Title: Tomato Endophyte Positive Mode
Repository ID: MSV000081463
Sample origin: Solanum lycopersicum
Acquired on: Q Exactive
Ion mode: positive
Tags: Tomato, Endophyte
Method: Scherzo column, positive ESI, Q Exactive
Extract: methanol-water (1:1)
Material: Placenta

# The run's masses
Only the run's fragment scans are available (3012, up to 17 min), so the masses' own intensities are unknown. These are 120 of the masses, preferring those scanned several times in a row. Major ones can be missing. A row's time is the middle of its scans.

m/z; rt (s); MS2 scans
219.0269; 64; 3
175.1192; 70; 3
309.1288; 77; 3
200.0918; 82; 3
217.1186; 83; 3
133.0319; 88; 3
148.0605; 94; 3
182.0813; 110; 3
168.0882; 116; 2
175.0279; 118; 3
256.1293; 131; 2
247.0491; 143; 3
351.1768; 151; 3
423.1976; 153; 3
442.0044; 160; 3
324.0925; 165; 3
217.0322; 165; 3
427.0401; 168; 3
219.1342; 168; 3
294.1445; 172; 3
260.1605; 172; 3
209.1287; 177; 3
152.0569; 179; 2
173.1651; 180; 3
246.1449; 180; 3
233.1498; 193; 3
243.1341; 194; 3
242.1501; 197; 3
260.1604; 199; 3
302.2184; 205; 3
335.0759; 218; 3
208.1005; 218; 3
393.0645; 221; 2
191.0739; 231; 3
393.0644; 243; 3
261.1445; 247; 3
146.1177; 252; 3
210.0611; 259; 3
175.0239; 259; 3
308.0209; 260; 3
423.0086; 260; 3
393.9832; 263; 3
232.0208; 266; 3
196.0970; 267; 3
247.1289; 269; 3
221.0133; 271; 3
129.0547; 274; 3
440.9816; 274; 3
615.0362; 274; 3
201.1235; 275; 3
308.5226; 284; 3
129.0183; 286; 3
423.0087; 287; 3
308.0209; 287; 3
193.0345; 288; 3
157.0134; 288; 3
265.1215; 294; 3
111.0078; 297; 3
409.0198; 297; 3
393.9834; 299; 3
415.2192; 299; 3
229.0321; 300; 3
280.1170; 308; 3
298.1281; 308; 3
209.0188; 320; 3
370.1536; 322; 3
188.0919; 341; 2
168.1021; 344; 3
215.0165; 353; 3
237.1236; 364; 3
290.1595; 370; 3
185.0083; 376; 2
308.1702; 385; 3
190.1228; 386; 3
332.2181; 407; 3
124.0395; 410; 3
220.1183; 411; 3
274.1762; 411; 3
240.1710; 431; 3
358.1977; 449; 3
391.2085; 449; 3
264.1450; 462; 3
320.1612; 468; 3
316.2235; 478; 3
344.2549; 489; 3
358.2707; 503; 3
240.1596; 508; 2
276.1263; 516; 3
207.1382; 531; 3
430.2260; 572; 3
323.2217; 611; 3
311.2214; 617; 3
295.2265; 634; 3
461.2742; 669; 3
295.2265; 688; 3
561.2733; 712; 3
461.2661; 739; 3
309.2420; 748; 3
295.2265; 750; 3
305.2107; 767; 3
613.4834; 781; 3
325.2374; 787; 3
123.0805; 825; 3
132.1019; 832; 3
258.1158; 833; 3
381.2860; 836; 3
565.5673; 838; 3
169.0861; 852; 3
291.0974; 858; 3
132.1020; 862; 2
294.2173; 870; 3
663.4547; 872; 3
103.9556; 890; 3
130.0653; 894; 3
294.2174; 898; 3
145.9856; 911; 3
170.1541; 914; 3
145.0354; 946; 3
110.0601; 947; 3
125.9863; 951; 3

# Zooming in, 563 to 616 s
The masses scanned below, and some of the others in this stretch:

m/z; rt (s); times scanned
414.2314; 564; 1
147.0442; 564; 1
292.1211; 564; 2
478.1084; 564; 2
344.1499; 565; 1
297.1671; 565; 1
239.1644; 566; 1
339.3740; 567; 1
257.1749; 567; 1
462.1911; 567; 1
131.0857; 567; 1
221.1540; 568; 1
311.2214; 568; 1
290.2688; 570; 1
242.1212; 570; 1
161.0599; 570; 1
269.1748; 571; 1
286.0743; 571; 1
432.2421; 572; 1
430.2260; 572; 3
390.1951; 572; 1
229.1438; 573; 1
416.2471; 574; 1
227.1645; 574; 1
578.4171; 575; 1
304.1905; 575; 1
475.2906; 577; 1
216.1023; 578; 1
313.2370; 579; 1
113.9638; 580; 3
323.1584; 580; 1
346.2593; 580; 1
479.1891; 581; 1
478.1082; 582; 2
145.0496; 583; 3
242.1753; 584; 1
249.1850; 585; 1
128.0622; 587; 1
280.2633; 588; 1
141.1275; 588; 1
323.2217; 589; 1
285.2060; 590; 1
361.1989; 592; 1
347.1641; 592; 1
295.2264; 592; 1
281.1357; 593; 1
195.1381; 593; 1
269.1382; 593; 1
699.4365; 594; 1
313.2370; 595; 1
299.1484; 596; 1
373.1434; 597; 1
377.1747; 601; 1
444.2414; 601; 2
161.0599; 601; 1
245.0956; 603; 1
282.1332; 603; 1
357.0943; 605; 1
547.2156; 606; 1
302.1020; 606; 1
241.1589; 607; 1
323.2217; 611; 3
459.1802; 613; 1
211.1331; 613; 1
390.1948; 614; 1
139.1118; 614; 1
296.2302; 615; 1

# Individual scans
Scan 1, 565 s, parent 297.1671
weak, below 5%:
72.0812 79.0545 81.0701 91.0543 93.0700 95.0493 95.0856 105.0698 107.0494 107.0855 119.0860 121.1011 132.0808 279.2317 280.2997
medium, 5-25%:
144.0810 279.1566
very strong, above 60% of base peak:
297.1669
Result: Best ion formula, uncertain: C14H26NaO5+. This spectrum alone may not be enough to confirm it.

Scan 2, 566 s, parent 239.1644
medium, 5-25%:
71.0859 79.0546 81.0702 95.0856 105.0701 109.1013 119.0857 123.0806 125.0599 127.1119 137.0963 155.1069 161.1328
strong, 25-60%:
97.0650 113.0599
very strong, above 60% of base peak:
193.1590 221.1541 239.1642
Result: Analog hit: 2-(6-hydroxy-6-methyloctyl)-2H-furan-5-one | CCC(C)(O)CCCCCC1C=CC(=O)O1 | [M+H-H2O]+ | delta +30.0106 | +CH2O. Ion formula C14H23O3+. Treat the relationship as a lead only.
Peak formulas, by exact mass: 239.1642 C14H23O3+ precursor; 221.1541 C14H21O2+ (loss of H2O); 193.1590 C13H21O+ (loss of CH2O2); 137.0963 C9H13O+ (loss of C5H10O2); 127.1119 C8H15O+ (loss of C6H8O2); 125.0599 C7H9O2+ (loss of C7H14O); 123.0806 C8H11O+ (loss of C6H12O2); 119.0857 C9H11+ (loss of C5H12O3); 113.0599 C6H9O2+ (loss of C8H14O); 109.1013 C8H13+ (loss of C6H10O3); 105.0701 C8H9+ (loss of C6H14O3); 97.0650 C6H9O+ (loss of C8H14O2); 95.0856 C7H11+ (loss of C7H12O3); 81.0702 C6H9+ (loss of C8H14O3); 79.0546 C6H7+ (loss of C8H16O3)

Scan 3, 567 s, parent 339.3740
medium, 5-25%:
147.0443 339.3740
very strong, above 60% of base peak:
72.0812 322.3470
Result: Tentatively N'-[(Z)-octadec-9-enyl]butane-1,4-diamine, CCCCCCCCC=CCCCCCCCCNCCCCN or a related isomer (C22H46N2, [M+H]+). (p = 0.68). Likely class: Organonitrogen compounds.
Peak formulas, by exact mass: 339.3740 C22H47N2+ precursor; 322.3470 C22H44N+ (loss of NH3); 72.0812 C4H10N+

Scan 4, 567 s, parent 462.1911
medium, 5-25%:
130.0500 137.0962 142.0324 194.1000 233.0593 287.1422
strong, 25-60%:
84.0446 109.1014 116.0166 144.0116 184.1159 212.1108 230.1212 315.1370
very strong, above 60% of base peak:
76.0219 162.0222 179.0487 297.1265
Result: C19H32N3O8S+; most likely C19H31N3O8S as [M+H]+. No structure assigned. (p = 0.92). Likely class: Carboxylic acids and derivatives.
Possible structures for C19H31N3O8S [M+H]+ (probability): CCCCCC(O)C=C(C=O)NC(CCC(=O)NC(CS)C(=O)NCC(=O)O)C(=O)O (0.19); something else (0.81)
Peak formulas, by exact mass: 315.1370 C14H23N2O4S+ (loss of C5H9NO4); 297.1265 C14H21N2O3S+ (loss of C5H11NO5); 287.1422 C13H23N2O3S+ (loss of C6H9NO5); 230.1212 C11H20NO2S+; 212.1108 C11H18NOS+; 194.1000 C11H16NS+; 184.1159 C10H18NS+; 162.0222 C5H8NO3S+; 144.0116 C5H6NO2S+; 142.0324 C6H8NOS+; 137.0962 C9H13O+; 130.0500 C5H8NO3+; 116.0166 C4H6NOS+; 109.1014 C8H13+; 84.0446 C4H6NO+; 76.0219 C2H6NS+

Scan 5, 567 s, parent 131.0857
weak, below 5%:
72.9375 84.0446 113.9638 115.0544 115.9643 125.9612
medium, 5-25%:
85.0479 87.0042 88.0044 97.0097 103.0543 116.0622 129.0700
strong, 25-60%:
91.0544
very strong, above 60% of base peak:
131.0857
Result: Ion formula C10H11+; adduct and structure open.

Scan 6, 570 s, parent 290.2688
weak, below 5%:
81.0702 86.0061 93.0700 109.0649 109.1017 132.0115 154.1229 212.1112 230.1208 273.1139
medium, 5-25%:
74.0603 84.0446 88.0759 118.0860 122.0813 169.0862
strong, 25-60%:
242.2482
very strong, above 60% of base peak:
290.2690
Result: Best ion formula, uncertain: C16H36NO3+. (p = 0.66).
Peak formulas, by exact mass: 290.2690 C16H36NO3+ precursor; 242.2482 C15H32NO+ (loss of CH4O2); 154.1229 C9H16NO+; 122.0813 C4H12NO3+ (loss of C12H24); 118.0860 C5H12NO2+ (loss of C11H24O); 109.1017 C8H13+; 109.0649 C7H9O+; 93.0700 C7H9+; 88.0759 C4H10NO+; 84.0446 C4H6NO+; 81.0702 C6H9+; 74.0603 C3H8NO+

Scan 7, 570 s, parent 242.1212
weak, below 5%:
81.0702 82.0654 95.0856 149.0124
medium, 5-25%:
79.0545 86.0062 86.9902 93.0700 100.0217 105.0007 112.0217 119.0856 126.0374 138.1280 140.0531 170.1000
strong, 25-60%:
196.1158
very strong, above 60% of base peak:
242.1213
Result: C12H20NO2S+; most likely C12H19NO2S as [M+H]+. No structure assigned. (p = 0.76).
Possible structures for C12H19NO2S [M+H]+ (probability): CC1=CC(C)CC(C2NC(C(=O)O)CS2)C1 (0.05); CC1=CC(C)C(C2NC(C(=O)O)CS2)CC1 (0.04); CCCCCC(=O)OCCc1scnc1C (0.03); something else (0.88)
Peak formulas, by exact mass: 242.1213 C12H20NO2S+ precursor; 196.1158 C11H18NS+ (loss of CH2O2); 170.1000 C9H16NS+ (loss of C3H4O2); 140.0531 C7H10NS+ (loss of C5H10O2); 138.1280 C9H16N+ (loss of C3H4O2S); 126.0374 C6H8NS+ (loss of C6H12O2); 119.0856 C9H11+ (loss of C3H9NO2S); 112.0217 C5H6NS+ (loss of C7H14O2); 105.0007 C3H5O2S+ (loss of C9H15N); 100.0217 C4H6NS+ (loss of C8H14O2); 95.0856 C7H11+ (loss of C5H9NO2S); 93.0700 C7H9+ (loss of C5H11NO2S); 86.9902 C3H3OS+ (loss of C9H17NO); 86.0062 C3H4NS+ (loss of C9H16O2); 82.0654 C5H8N+ (loss of C7H12O2S); 81.0702 C6H9+ (loss of C6H11NO2S); 79.0545 C6H7+ (loss of C6H13NO2S)

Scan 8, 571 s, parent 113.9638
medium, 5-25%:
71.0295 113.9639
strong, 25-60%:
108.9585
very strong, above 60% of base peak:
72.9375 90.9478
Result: Likely iron adduct ion: FeC2H4NO+. (p = 0.97)

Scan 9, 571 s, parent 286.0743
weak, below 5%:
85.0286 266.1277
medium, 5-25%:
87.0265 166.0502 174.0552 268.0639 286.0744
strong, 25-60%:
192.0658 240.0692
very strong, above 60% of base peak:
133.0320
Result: C12H16NO5S+; most likely C12H15NO5S as [M+H]+. No structure assigned. (p = 0.99).
Possible structures for C12H15NO5S [M+H]+ (probability): CSCCC(Nc1cc(C(=O)O)ccc1O)C(=O)O (in silico) (0.17); CSCCC(Nc1c(O)cccc1C(=O)O)C(=O)O (in silico) (0.03); something else (0.80)
Peak formulas, by exact mass: 286.0744 C12H16NO5S+ precursor; 268.0639 C12H14NO4S+ (loss of H2O); 240.0692 C11H14NO3S+ (loss of CH2O2); 192.0658 C10H10NO3+ (loss of C2H6O2S); 174.0552 C10H8NO2+; 166.0502 C8H8NO3+ (loss of C4H8O2S); 133.0320 C5H9O2S+ (loss of C7H7NO3); 87.0265 C4H7S+ (loss of C8H9NO5); 85.0286 C4H5O2+

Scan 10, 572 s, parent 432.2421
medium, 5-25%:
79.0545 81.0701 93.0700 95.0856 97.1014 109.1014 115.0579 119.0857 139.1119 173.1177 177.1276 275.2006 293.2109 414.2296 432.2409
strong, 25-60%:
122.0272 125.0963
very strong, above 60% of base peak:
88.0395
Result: Best ion formula, uncertain: C21H38NO6S+. (p = 0.74).
Peak formulas, by exact mass: 432.2409 C21H38NO6S+ precursor; 414.2296 C21H36NO5S+ (loss of H2O); 293.2109 C18H29O3+ (loss of C3H9NO3S); 275.2006 C18H27O2+; 177.1276 C12H17O+; 173.1177 C9H17O3+; 139.1119 C9H15O+; 125.0963 C8H13O+; 122.0272 C3H8NO2S+; 119.0857 C9H11+; 115.0579 C6H11S+; 109.1014 C8H13+; 97.1014 C7H13+; 95.0856 C7H11+; 93.0700 C7H9+; 88.0395 C3H6NO2+; 81.0701 C6H9+; 79.0545 C6H7+

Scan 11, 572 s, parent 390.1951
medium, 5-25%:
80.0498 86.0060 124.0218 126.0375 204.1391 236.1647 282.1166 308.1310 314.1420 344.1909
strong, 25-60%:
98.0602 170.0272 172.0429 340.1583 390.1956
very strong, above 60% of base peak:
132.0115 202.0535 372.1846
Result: C18H32NO6S+; most likely C18H31NO6S as [M+H]+. No structure assigned. (p = 0.89).
Peak formulas, by exact mass: 390.1956 C18H32NO6S+ precursor; 372.1846 C18H30NO5S+ (loss of H2O); 344.1909 C17H30NO4S+ (loss of CH2O2); 340.1583 C17H26NO4S+; 314.1420 C15H24NO4S+ (loss of C3H8O2); 308.1310 C16H22NO3S+; 236.1647 C14H22NO2+ (loss of C4H10O4S); 204.1391 C13H18NO+; 202.0535 C8H12NO3S+ (loss of C10H20O3); 172.0429 C7H10NO2S+; 170.0272 C7H8NO2S+; 132.0115 C4H6NO2S+; 126.0375 C6H8NS+; 124.0218 C6H6NS+; 98.0602 C5H8NO+; 86.0060 C3H4NS+; 80.0498 C5H6N+

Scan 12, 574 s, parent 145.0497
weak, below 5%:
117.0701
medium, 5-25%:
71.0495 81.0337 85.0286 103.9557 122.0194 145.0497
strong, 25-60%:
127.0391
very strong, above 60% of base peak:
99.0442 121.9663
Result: Ion formula C6H9O4+; adduct and structure open. (p = 1.00).
Peak formulas, by exact mass: 145.0497 C6H9O4+ precursor; 127.0391 C6H7O3+ (loss of H2O); 99.0442 C5H7O2+ (loss of CH2O2); 85.0286 C4H5O2+ (loss of C2H4O2); 81.0337 C5H5O+ (loss of CH2O2 + H2O); 71.0495 C4H7O+ (loss of C2H2O3)

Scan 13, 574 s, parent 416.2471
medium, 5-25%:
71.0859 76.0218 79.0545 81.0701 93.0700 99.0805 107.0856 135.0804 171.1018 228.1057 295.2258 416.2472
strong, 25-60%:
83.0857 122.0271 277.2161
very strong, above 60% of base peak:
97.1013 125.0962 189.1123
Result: C21H38NO5S+; most likely C21H37NO5S as [M+H]+. No structure assigned. (p = 0.70).
Possible structures for C21H37NO5S [M+H]+ (probability): CCCCCC=CC(CC(=O)CCCCCCCC(=O)O)SCC(N)C(=O)O (in silico) (0.15); something else (0.85)
Peak formulas, by exact mass: 416.2472 C21H38NO5S+ precursor; 295.2258 C18H31O3+ (loss of C3H7NO2S); 277.2161 C18H29O2+ (loss of C3H9NO3S); 228.1057 C11H18NO2S+ (loss of C10H20O3); 189.1123 C9H17O4+; 171.1018 C9H15O3+; 135.0804 C9H11O+; 125.0962 C8H13O+; 122.0271 C3H8NO2S+; 107.0856 C8H11+; 99.0805 C6H11O+; 97.1013 C7H13+; 93.0700 C7H9+; 83.0857 C6H11+; 81.0701 C6H9+; 79.0545 C6H7+; 76.0218 C2H6NS+; 71.0859 C5H11+

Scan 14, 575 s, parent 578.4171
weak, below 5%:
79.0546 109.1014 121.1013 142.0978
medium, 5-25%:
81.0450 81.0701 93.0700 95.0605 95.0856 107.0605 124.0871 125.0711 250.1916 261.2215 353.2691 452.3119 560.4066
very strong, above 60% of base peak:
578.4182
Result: Best ion formula, uncertain: C32H56N3O6+. (p = 0.59).
Peak formulas, by exact mass: 578.4182 C32H56N3O6+ precursor; 560.4066 C32H54N3O5+ (loss of H2O); 452.3119 C24H42N3O5+ (loss of C8H14O); 353.2691 C21H37O4+; 261.2215 C18H29O+; 250.1916 C14H24N3O+; 142.0978 C6H12N3O+; 125.0711 C6H9N2O+; 124.0871 C6H10N3+; 121.1013 C9H13+; 109.1014 C8H13+; 107.0605 C6H7N2+; 95.0856 C7H11+; 95.0605 C5H7N2+; 93.0700 C7H9+; 81.0701 C6H9+; 81.0450 C4H5N2+; 79.0546 C6H7+

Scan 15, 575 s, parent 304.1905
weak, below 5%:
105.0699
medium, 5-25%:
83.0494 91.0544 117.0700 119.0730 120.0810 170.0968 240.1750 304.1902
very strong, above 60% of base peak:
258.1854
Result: Ion formula C18H26NO3+; adduct and structure open. (p = 0.92).
Peak formulas, by exact mass: 304.1902 C18H26NO3+ precursor; 258.1854 C17H24NO+ (loss of CH2O2); 240.1750 C17H22N+ (loss of CH2O2 + H2O); 170.0968 C12H12N+ (loss of C6H14O3); 120.0810 C8H10N+ (loss of C10H16O3); 117.0700 C9H9+ (loss of C9H17NO3); 105.0699 C8H9+ (loss of C10H17NO3); 91.0544 C7H7+; 83.0494 C5H7O+

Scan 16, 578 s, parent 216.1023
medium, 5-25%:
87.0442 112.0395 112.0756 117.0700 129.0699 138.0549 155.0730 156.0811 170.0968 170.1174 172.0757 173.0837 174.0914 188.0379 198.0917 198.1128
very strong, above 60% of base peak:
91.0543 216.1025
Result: Ion formula C13H14NO2+; adduct and structure open. (p = 0.99).
Peak formulas, by exact mass: 216.1025 C13H14NO2+ precursor; 198.0917 C13H12NO+ (loss of H2O); 174.0914 C11H12NO+ (loss of C2H2O); 173.0837 C11H11NO+•; 172.0757 C11H10NO+ (loss of C2H4O); 170.0968 C12H12N+ (loss of CH2O2); 156.0811 C11H10N+ (loss of C2H4O2); 138.0549 C7H8NO2+ (loss of C6H6); 129.0699 C10H9+ (loss of C3H5NO2); 117.0700 C9H9+ (loss of C4H5NO2); 112.0756 C6H10NO+ (loss of C7H4O); 112.0395 C5H6NO2+ (loss of C8H8); 91.0543 C7H7+ (loss of C6H7NO2); 87.0442 C4H7O2+ (loss of C9H7N)

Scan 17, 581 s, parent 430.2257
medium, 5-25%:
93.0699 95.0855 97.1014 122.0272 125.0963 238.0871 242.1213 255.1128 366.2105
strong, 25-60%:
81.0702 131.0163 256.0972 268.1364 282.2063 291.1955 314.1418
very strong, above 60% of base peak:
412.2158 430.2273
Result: C21H36NO6S+; most likely C21H35NO6S as [M+H]+. No structure assigned. (p = 0.78).
Peak formulas, by exact mass: 430.2273 C21H36NO6S+ precursor; 412.2158 C21H34NO5S+ (loss of H2O); 366.2105 C20H32NO3S+ (loss of CH2O2 + H2O); 314.1418 C15H24NO4S+ (loss of C6H12O2); 291.1955 C18H27O3+ (loss of C3H9NO3S); 282.2063 C16H28NO3+ (loss of C5H8O3S); 268.1364 C14H22NO2S+ (loss of C7H14O4); 242.1213 C12H20NO2S+ (loss of C9H16O4); 131.0163 C5H7O2S+; 125.0963 C8H13O+; 122.0272 C3H8NO2S+; 97.1014 C7H13+; 95.0855 C7H11+; 93.0699 C7H9+; 81.0702 C6H9+

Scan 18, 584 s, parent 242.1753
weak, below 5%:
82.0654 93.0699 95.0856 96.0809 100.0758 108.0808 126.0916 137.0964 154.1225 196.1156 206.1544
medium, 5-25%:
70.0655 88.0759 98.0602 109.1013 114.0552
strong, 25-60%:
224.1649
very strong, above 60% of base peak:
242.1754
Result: Ion formula C13H24NO3+; adduct and structure open. (p = 1.00).
Peak formulas, by exact mass: 242.1754 C13H24NO3+ precursor; 224.1649 C13H22NO2+ (loss of H2O); 206.1544 C13H20NO+ (loss of 2 H2O); 154.1225 C9H16NO+ (loss of C4H8O2); 137.0964 C9H13O+ (loss of C4H11NO2); 126.0916 C7H12NO+ (loss of C6H12O2); 114.0552 C5H8NO2+ (loss of C8H16O); 109.1013 C8H13+ (loss of C5H11NO3); 108.0808 C7H10N+ (loss of C6H14O3); 100.0758 C5H10NO+ (loss of C8H14O2); 98.0602 C5H8NO+ (loss of C8H16O2); 96.0809 C6H10N+ (loss of C7H14O3); 95.0856 C7H11+ (loss of C6H13NO3); 93.0699 C7H9+ (loss of C6H15NO3); 88.0759 C4H10NO+ (loss of C9H14O2); 82.0654 C5H8N+ (loss of C8H16O3); 70.0655 C4H8N+ (loss of C9H16O3)

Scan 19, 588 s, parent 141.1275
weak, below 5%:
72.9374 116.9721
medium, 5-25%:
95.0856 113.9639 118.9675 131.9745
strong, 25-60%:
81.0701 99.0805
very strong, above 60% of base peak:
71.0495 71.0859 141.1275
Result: Ion formula C9H17O+; adduct and structure open. (p = 1.00).
Peak formulas, by exact mass: 141.1275 C9H17O+ precursor; 99.0805 C6H11O+ (loss of C3H6); 95.0856 C7H11+ (loss of C2H6O); 81.0701 C6H9+ (loss of C3H8O); 71.0859 C5H11+ (loss of C4H6O); 71.0495 C4H7O+ (loss of C5H10)

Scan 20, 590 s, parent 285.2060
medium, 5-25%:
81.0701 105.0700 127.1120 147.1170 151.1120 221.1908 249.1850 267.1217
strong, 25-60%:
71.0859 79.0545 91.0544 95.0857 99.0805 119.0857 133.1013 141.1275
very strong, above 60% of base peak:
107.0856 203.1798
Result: C16H29O4+; most likely C16H28O4 as [M+H]+. No structure assigned. (p = 0.81).
Peak formulas, by exact mass: 249.1850 C16H25O2+ (loss of 2 H2O); 221.1908 C15H25O+ (loss of CH2O2 + H2O); 203.1798 C15H23+; 151.1120 C10H15O+ (loss of C6H14O3); 147.1170 C11H15+; 141.1275 C9H17O+ (loss of C7H12O3); 133.1013 C10H13+; 127.1120 C8H15O+ (loss of C8H14O3); 119.0857 C9H11+; 107.0856 C8H11+ (loss of C8H18O4); 105.0700 C8H9+; 99.0805 C6H11O+ (loss of C10H18O3); 95.0857 C7H11+ (loss of C9H18O4); 91.0544 C7H7+; 81.0701 C6H9+; 79.0545 C6H7+; 71.0859 C5H11+

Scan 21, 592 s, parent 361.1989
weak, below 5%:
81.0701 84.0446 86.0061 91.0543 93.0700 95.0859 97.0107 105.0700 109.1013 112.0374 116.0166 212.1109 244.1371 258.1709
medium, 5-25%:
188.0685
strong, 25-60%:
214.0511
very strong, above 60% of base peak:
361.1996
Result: Best ion formula, uncertain: C19H30NaO5+. Another ion of the same compound would help confirm this.

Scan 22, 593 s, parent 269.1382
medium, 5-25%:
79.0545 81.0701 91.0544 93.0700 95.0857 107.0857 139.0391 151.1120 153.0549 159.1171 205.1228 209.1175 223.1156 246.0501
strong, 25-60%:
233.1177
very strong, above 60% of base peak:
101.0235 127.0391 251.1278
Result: Ion formula C14H21O5+; adduct and structure open. (p = 0.99).
Peak formulas, by exact mass: 251.1278 C14H19O4+ (loss of H2O); 233.1177 C14H17O3+ (loss of 2 H2O); 209.1175 C12H17O3+ (loss of C2H4O2); 205.1228 C13H17O2+ (loss of CH2O2 + H2O); 159.1171 C12H15+ (loss of C2H6O5); 153.0549 C8H9O3+ (loss of C6H12O2); 151.1120 C10H15O+ (loss of C4H6O4); 139.0391 C7H7O3+ (loss of C7H14O2); 127.0391 C6H7O3+ (loss of C8H14O2); 107.0857 C8H11+ (loss of C6H10O5); 101.0235 C4H5O3+ (loss of C10H16O2); 95.0857 C7H11+ (loss of C7H10O5); 93.0700 C7H9+ (loss of C7H12O5); 91.0544 C7H7+ (loss of C7H14O5); 81.0701 C6H9+ (loss of C8H12O5); 79.0545 C6H7+ (loss of C8H14O5)

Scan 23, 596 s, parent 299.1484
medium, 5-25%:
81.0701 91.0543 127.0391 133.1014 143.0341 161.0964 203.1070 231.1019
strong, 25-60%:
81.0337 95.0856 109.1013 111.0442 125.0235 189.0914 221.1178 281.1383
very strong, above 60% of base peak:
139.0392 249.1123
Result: C15H23O6+; most likely C15H22O6 as [M+H]+. No structure assigned. (p = 0.86).
Peak formulas, by exact mass: 281.1383 C15H21O5+ (loss of H2O); 249.1123 C14H17O4+; 231.1019 C14H15O3+; 221.1178 C13H17O3+ (loss of C2H6O3); 203.1070 C13H15O2+; 189.0914 C12H13O2+; 161.0964 C11H13O+ (loss of C4H10O5); 143.0341 C6H7O4+ (loss of C9H16O2); 139.0392 C7H7O3+ (loss of C8H16O3); 133.1014 C10H13+ (loss of C5H10O6); 127.0391 C6H7O3+ (loss of C9H16O3); 125.0235 C6H5O3+ (loss of C9H18O3); 111.0442 C6H7O2+ (loss of C9H16O4); 109.1013 C8H13+ (loss of C7H10O6); 95.0856 C7H11+; 91.0543 C7H7+; 81.0701 C6H9+; 81.0337 C5H5O+

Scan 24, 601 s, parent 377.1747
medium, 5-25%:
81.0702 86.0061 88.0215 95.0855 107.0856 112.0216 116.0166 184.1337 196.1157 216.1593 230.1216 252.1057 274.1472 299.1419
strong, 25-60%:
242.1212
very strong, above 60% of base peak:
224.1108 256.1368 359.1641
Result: C16H29N2O6S+; most likely C16H28N2O6S as [M+H]+. No structure assigned. (p = 0.91). Likely class: Carboxylic acids and derivatives.
Possible structures for C16H28N2O6S [M+H]+ (probability): COC(=O)CCCCCCCC(O)C1NC(C(=O)NCC(=O)O)CS1 (in silico) (0.11); something else (0.89)
Peak formulas, by exact mass: 359.1641 C16H27N2O5S+ (loss of H2O); 299.1419 C14H23N2O3S+ (loss of C2H6O3); 274.1472 C13H24NO3S+ (loss of C3H5NO3); 256.1368 C13H22NO2S+ (loss of C3H7NO4); 252.1057 C13H18NO2S+; 242.1212 C12H20NO2S+ (loss of C4H9NO4); 230.1216 C11H20NO2S+ (loss of C5H9NO4); 224.1108 C12H18NOS+ (loss of C4H11NO5); 216.1593 C11H22NO3+ (loss of C5H7NO3S); 196.1157 C11H18NS+ (loss of C5H11NO6); 184.1337 C10H18NO2+ (loss of C6H11NO4S); 116.0166 C4H6NOS+; 112.0216 C5H6NS+; 107.0856 C8H11+; 95.0855 C7H11+; 88.0215 C3H6NS+; 86.0061 C3H4NS+; 81.0702 C6H9+

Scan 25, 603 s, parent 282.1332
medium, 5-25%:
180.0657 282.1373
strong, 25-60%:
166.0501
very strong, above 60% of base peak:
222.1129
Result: Best ion formula, uncertain: C14H20NO5+. (p = 0.88). Likely class: Carboxylic acids and derivatives.
Peak formulas, by exact mass: 282.1373 C14H20NO5+ precursor; 222.1129 C12H16NO3+ (loss of C2H4O2); 180.0657 C9H10NO3+ (loss of C5H10O2); 166.0501 C8H8NO3+ (loss of C6H12O2)

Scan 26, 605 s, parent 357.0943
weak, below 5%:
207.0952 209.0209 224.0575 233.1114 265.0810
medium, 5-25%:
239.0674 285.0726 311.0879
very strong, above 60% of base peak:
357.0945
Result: Mass differences fit CH2O2 to 311.0879. Ranked ion formulas (unconfirmed): C15H21N2O4S2+, score 0.82. If right, neutral C15H20N2O4S2, [M+H]+. Under C15H21N2O4S2+: assigned ions: 311.0879 C14H19N2O2S2+, 285.0726 C12H17N2O2S2+, 239.0674 C11H15N2S2+, 233.1114 C13H17N2S+, 224.0575 C11H14NS2+, 209.0209 C9H9N2S2+, 207.0952 C11H15N2S+.

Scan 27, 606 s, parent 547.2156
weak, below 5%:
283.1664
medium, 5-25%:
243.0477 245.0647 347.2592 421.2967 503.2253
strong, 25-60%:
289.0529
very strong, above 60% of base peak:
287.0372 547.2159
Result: C26H36NaO11+; most likely C26H36O11 as [M+Na]+. No structure assigned. (p = 0.99).
Peak formulas, by exact mass: 547.2159 C26H36NaO11+ precursor; 503.2253 C25H36NaO9+ (loss of CO2); 347.2592 C22H35O3+ (loss of C4HNaO8); 289.0529 C9H14NaO9+; 287.0372 C9H12NaO9+; 283.1664 C17H24NaO2+; 245.0647 C10H13O7+; 243.0477 C8H12NaO7+

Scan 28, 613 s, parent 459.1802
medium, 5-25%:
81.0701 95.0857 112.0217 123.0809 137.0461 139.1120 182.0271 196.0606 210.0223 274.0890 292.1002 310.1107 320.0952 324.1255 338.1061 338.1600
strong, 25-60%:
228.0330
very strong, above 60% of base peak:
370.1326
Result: Fragments with one fitting formula: 139.1120 C9H15O+, 123.0809 C8H11O+, 95.0857 C7H11+, 81.0701 C6H9+.

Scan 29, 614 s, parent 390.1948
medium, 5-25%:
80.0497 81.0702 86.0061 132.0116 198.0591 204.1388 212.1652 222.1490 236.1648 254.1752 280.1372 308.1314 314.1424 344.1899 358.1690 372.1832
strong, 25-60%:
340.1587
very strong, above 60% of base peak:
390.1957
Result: C18H32NO6S+; most likely C18H31NO6S as [M+H]+. No structure assigned. (p = 0.92).
Peak formulas, by exact mass: 390.1957 C18H32NO6S+ precursor; 372.1832 C18H30NO5S+ (loss of H2O); 358.1690 C17H28NO5S+ (loss of CH4O); 344.1899 C17H30NO4S+ (loss of CH2O2); 340.1587 C17H26NO4S+; 314.1424 C15H24NO4S+ (loss of C3H8O2); 308.1314 C16H22NO3S+; 280.1372 C15H22NO2S+; 254.1752 C14H24NO3+ (loss of C4H8O3S); 236.1648 C14H22NO2+ (loss of C4H10O4S); 222.1490 C13H20NO2+ (loss of C5H12O4S); 212.1652 C12H22NO2+ (loss of C6H10O4S); 204.1388 C13H18NO+; 198.0591 C9H12NO2S+ (loss of C9H20O4); 132.0116 C4H6NO2S+; 86.0061 C3H4NS+; 81.0702 C6H9+; 80.0497 C5H6N+

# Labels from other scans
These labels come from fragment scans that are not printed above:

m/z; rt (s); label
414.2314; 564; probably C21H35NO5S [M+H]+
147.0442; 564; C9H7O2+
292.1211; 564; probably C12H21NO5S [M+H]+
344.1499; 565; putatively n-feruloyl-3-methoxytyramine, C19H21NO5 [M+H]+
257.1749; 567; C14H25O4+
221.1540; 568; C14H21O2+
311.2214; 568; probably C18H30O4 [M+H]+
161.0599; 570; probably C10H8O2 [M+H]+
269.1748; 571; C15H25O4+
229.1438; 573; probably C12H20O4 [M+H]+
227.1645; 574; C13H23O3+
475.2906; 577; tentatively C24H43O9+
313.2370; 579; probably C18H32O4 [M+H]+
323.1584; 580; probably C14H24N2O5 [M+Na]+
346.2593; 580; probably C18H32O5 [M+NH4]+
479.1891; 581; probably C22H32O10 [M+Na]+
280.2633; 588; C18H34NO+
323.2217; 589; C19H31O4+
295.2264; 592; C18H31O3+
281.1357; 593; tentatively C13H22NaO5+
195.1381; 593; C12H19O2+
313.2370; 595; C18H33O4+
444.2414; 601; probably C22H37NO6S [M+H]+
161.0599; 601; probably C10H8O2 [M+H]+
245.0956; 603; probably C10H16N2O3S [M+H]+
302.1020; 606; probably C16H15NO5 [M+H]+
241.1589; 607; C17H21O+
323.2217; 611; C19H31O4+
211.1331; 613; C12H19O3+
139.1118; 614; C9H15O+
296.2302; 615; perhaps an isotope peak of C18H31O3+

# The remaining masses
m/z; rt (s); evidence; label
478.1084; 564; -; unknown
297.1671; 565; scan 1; tentatively C14H26NaO5+
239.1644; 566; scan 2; C14H23O3+
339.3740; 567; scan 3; tentatively N'-[(Z)-octadec-9-enyl]butane-1,4-diamine or an isomer, C22H46N2 [M+H]+
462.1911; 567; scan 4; probably C19H31N3O8S [M+H]+
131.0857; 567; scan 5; probably C10H11+
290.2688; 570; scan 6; tentatively C16H36NO3+
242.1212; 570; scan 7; probably C12H19NO2S [M+H]+
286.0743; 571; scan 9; probably C12H15NO5S [M+H]+
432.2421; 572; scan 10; tentatively C21H38NO6S+
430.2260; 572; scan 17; probably C21H35NO6S [M+H]+
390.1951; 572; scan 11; probably C18H31NO6S [M+H]+
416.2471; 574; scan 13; probably C21H37NO5S [M+H]+
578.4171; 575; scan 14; tentatively C32H56N3O6+
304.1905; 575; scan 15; C18H26NO3+
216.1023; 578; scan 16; C13H14NO2+
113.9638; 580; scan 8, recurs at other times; probably an iron adduct ion (perhaps background, or a peak's tail)
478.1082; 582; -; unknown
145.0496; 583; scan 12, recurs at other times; C6H9O4+ (perhaps background, or a peak's tail)
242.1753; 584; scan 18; C13H24NO3+
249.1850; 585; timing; probably [M+H-2H2O]+ of the molecule that gives 285.2060 (C16H28O4)
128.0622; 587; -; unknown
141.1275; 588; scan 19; C9H17O+
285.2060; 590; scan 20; probably C16H28O4 [M+H]+
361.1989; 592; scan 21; tentatively C19H30NaO5+
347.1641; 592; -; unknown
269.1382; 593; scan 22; C14H21O5+
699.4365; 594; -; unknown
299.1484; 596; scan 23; probably C15H22O6 [M+H]+
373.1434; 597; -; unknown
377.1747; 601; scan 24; probably C16H28N2O6S [M+H]+
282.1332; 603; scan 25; tentatively C14H20NO5+
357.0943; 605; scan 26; unknown
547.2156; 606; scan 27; probably C26H36O11 [M+Na]+
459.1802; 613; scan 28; unknown
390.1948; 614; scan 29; probably C18H31NO6S [M+H]+

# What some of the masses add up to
- At 590 s, 2 masses probably come from one molecule, C16H28O4: 285.2060 [M+H]+ and 249.1850 [M+H-2H2O]+.